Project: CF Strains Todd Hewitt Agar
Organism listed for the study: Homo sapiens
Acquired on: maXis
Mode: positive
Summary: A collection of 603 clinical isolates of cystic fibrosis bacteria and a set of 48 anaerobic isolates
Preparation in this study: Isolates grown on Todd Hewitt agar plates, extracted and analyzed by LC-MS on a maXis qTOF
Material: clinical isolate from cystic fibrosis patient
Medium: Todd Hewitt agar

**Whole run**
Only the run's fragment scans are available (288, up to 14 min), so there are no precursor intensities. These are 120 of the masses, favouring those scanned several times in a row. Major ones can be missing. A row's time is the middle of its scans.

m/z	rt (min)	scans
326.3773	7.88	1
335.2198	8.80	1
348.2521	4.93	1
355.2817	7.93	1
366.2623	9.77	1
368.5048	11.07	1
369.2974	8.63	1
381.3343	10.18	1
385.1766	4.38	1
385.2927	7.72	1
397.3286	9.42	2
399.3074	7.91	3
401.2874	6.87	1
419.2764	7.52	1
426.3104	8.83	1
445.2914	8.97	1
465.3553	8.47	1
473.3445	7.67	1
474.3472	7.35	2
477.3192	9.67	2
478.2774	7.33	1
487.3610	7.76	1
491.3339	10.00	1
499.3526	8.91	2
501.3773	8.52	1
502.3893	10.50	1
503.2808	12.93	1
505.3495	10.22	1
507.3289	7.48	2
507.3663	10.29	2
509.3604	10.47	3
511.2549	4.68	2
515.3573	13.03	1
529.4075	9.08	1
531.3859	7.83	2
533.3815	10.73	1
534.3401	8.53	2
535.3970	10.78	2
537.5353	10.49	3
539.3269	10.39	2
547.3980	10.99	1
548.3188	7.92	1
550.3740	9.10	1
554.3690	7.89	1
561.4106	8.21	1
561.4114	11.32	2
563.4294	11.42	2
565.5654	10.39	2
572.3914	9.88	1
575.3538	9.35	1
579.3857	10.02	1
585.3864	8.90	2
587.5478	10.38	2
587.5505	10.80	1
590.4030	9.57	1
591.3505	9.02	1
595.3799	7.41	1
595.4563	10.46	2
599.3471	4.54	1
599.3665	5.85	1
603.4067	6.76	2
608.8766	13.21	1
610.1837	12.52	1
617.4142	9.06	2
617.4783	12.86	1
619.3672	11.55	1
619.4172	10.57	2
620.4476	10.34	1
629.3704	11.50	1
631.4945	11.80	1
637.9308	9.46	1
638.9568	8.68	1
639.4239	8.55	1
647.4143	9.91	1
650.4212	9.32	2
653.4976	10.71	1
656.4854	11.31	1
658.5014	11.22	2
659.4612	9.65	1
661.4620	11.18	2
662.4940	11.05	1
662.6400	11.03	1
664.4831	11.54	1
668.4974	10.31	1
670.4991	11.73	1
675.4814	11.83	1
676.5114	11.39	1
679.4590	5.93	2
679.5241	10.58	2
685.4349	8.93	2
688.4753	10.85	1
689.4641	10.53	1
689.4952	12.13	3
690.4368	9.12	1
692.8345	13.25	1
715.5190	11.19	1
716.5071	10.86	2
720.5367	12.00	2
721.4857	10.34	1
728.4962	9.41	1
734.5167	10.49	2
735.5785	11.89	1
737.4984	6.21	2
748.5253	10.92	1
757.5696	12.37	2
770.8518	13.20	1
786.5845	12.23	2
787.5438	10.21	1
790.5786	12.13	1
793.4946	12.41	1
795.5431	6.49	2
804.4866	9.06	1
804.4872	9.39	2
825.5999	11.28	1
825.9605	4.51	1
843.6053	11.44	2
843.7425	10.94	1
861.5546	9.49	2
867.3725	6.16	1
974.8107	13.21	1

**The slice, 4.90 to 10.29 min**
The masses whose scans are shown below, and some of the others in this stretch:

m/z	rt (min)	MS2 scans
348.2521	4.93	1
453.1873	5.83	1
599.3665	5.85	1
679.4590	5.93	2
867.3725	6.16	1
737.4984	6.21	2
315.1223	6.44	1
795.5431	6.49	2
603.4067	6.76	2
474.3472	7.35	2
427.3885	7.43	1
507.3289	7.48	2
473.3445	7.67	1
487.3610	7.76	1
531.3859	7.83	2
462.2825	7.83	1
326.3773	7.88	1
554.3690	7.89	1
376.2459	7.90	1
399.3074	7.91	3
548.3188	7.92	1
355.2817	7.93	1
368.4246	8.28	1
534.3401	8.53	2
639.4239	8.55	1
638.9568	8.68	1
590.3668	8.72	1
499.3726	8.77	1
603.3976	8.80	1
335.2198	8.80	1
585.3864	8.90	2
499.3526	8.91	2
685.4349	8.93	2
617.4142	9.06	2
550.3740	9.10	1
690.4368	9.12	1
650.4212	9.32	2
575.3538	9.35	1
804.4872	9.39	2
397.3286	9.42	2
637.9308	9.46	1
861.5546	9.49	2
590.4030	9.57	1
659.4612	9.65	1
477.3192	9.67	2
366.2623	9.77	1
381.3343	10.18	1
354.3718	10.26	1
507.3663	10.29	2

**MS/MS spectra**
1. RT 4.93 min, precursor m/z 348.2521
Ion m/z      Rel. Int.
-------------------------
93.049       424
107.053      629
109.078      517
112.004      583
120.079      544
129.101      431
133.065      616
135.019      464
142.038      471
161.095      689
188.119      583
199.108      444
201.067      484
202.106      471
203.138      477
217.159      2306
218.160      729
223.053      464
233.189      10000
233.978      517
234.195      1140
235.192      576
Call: Composition C21H34NO3+; not identified further.
Peak assignments:
- 112.004 = C4H2NO3+
- 133.065 = C9H9O+
- 161.095 = C11H13O+ loss of C10H21NO2
- 217.159 = C15H21O+ loss of C6H13NO2
- 233.189 = C16H25O+ loss of C5H9NO2

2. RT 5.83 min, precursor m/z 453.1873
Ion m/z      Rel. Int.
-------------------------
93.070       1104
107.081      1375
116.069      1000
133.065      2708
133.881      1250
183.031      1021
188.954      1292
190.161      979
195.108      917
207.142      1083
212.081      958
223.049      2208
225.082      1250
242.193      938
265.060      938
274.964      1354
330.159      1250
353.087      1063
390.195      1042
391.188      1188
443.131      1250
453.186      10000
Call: Tentative composition C24H30NaO7+. This ion alone may not settle the call.

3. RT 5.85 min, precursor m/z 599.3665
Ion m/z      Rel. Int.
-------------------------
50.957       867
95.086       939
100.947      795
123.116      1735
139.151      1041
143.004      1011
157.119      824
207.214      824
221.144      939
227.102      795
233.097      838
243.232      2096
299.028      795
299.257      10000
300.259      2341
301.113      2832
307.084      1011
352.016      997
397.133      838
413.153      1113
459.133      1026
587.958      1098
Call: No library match. Formula: undetermined. Small ions: 123.116 C9H15+, 95.086 C7H11+.

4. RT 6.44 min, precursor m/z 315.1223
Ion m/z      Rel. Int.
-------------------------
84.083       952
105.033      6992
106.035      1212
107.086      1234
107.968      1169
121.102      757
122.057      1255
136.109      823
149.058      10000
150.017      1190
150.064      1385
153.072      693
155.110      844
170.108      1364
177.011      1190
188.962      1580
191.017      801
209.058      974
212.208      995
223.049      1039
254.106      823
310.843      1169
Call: [M+H]+ of C18H18O5; best candidate, uncertain: Diethylene glycol dibenzoate, O=C(OCCOCCOC(=O)c1ccccc1)c1ccccc1.
Peak assignments:
- 105.033 = C7H5O+
- 107.086 = C8H11+
- 121.102 = C9H13+ loss of C9H6O5
- 149.058 = C9H9O2+ loss of C9H10O3
- 209.058 = C14H9O2+ loss of C4H10O3
Possible structures for C18H18O5 [M+H]+ (probability):
- Diethylene glycol dibenzoate, O=C(OCCOCCOC(=O)c1ccccc1)c1ccccc1: 63%
- 2-[2-(2-benzoyloxyethoxy)ethyl]benzoic acid, O=C(OCCOCCc1ccccc1C(=O)O)c1ccccc1: 5%
- other: 32%

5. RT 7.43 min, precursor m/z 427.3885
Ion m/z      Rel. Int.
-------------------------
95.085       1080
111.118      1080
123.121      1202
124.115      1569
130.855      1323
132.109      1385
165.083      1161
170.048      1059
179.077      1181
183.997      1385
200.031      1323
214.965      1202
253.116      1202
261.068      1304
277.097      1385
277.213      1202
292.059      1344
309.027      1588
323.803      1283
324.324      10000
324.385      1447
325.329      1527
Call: Tentative composition C25H51N2O3+. Much of the strong signal is not assigned to this ion.

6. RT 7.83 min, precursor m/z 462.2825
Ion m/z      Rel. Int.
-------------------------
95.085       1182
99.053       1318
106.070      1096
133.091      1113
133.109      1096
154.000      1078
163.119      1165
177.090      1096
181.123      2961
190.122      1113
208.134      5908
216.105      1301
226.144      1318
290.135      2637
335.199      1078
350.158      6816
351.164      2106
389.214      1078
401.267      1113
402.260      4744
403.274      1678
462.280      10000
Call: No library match. Formula: undetermined. Mass differences fit C2H4O2 to 402.260. Small ions: 95.085 C7H11+.

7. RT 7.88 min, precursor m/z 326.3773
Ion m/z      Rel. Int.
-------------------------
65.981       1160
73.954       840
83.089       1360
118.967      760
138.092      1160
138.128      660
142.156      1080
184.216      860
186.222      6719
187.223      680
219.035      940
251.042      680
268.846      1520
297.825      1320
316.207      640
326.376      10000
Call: Tentatively Didecyl-dimethylammonium, CCCCCCCCCC[N+](C)(C)CCCCCCCCCC or a related isomer (C22H48N, [M]+).

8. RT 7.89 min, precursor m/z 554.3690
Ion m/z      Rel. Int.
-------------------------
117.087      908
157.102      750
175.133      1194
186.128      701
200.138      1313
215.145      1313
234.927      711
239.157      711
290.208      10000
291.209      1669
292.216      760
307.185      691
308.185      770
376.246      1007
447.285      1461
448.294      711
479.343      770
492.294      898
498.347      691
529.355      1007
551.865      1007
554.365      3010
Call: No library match. Formula: undetermined. Small ions: 157.102 C12H13+.

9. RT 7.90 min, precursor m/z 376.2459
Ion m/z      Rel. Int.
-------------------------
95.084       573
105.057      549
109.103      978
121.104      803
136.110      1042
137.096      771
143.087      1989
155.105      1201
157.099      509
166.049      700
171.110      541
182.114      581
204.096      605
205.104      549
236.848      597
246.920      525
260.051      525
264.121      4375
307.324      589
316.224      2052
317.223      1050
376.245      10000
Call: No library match. Formula: undetermined. Mass differences fit C2H4O2 to 316.224.

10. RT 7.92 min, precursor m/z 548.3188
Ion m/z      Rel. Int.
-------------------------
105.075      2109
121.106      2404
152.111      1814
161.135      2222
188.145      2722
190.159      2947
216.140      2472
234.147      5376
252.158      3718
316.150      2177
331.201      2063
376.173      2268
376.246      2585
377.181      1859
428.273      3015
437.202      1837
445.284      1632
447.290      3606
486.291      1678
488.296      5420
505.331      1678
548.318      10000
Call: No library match. Formula: undetermined. Mass differences fit C2H4O2 to 488.296.

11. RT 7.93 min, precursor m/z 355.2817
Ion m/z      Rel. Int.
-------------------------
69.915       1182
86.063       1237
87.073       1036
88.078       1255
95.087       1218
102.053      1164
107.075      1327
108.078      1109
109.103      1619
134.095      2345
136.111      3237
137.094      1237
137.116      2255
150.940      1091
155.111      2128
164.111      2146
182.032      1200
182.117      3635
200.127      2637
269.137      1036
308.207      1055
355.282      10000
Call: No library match. Formula: undetermined.

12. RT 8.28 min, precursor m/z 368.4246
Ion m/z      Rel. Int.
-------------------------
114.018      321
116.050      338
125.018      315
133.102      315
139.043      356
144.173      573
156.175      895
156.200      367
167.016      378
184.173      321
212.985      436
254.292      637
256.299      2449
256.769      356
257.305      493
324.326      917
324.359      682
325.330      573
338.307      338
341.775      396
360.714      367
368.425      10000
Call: Likely formula C25H54N ([M]+, ion C25H54N+).

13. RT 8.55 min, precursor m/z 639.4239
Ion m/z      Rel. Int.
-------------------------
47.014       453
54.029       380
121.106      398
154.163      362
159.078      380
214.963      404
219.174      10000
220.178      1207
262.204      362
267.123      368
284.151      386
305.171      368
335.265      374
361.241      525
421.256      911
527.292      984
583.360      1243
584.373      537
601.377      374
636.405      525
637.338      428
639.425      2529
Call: Tentative composition C39H59O7+. This ion alone may not settle the call.
Peak assignments:
- 47.014 = CH3O2+
- 219.174 = C15H23O+
- 421.256 = C24H37O6+
- 583.360 = C35H51O7+ loss of C4H8
- 639.425 = C39H59O7+ precursor

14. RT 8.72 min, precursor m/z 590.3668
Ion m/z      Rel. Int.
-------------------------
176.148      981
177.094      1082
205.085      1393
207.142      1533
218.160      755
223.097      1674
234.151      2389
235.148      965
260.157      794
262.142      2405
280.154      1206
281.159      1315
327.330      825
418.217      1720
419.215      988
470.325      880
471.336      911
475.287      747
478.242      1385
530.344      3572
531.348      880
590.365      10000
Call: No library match. Formula: undetermined. Mass differences fit C2H4O2 to 530.344.

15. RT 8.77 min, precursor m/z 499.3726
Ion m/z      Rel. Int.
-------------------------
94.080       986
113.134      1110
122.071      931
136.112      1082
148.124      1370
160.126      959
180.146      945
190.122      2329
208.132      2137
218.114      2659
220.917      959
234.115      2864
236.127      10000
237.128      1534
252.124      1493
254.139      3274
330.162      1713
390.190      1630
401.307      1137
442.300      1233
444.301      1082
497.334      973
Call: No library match. Tentative formulas, best first: C27H51N2O6+, score 0.09. Small ions: 136.112 C9H14N+.

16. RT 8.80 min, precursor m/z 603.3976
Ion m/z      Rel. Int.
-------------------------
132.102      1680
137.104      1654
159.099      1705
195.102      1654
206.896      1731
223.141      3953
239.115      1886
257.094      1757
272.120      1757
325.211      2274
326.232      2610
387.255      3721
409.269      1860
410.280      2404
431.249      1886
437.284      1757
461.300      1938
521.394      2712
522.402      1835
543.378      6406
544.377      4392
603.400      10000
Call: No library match. Formula: undetermined. Mass differences fit C2H4O2 to 543.378.

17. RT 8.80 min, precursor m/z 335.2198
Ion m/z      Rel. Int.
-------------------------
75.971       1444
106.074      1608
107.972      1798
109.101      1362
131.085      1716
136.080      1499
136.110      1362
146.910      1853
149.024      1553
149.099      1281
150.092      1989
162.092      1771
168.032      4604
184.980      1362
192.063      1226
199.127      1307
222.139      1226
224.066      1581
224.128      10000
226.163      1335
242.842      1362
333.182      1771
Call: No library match. Formula: undetermined. Small ions: 131.085 C10H11+, 109.101 C8H13+.

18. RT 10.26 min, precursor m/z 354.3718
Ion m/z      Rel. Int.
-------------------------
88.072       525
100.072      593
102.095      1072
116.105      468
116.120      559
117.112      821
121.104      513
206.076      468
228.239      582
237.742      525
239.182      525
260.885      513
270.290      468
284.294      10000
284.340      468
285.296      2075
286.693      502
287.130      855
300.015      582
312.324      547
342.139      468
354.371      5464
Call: Likely formula C23H47NO ([M+H]+, ion C23H48NO+). Class: Fatty Acyls.
Peak assignments:
- 116.105 = C6H14NO+
- 284.294 = C18H38NO+ loss of C5H10
- 312.324 = C20H42NO+ loss of C3H6
- 354.371 = C23H48NO+ precursor
Possible structures for C23H47NO [M+H]+ (probability):
- amylamine-C18:0, CCCCCCCCCCCCCCCCCC(=O)NCCCCC: 13%
- N-(3-methylbutyl)octadecanamide, CCCCCCCCCCCCCCCCCC(=O)NCCC(C)C: 12%
- other: 75%

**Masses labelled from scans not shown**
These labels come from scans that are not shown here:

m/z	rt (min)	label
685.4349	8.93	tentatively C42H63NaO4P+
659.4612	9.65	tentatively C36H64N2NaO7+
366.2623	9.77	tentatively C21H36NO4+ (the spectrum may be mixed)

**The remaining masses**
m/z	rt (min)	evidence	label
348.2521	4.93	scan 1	C21H34NO3+
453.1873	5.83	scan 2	tentatively C24H30NaO7+
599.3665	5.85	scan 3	unassigned
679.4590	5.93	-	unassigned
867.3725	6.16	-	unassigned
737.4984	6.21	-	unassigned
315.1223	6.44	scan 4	tentatively Diethylene glycol dibenzoate, C18H18O5 [M+H]+, usually a lab contaminant
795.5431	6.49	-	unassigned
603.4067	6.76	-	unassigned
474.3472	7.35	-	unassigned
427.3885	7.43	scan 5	tentatively C25H51N2O3+ (the spectrum may be mixed)
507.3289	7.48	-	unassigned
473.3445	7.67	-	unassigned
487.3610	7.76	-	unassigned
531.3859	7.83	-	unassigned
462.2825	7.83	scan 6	unassigned
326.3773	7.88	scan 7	tentatively Didecyl-dimethylammonium or an isomer, C22H48N [M]+, usually a lab contaminant
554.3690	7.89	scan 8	unassigned
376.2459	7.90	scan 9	unassigned
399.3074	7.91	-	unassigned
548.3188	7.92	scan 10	unassigned
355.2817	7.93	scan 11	unassigned
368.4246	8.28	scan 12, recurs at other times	probably C25H54N [M]+ (perhaps background, or a peak's tail)
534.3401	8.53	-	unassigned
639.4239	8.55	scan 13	tentatively C39H59O7+
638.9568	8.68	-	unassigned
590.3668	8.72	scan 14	unassigned
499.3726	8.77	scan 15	unassigned
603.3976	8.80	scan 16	unassigned
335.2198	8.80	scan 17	unassigned
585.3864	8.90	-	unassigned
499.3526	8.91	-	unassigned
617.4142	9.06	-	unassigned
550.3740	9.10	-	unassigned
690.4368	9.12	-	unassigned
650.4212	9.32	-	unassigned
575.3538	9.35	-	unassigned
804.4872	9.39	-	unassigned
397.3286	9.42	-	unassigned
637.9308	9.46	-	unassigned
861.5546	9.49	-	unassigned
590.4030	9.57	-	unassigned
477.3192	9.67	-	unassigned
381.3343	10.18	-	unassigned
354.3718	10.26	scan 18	probably C23H47NO [M+H]+
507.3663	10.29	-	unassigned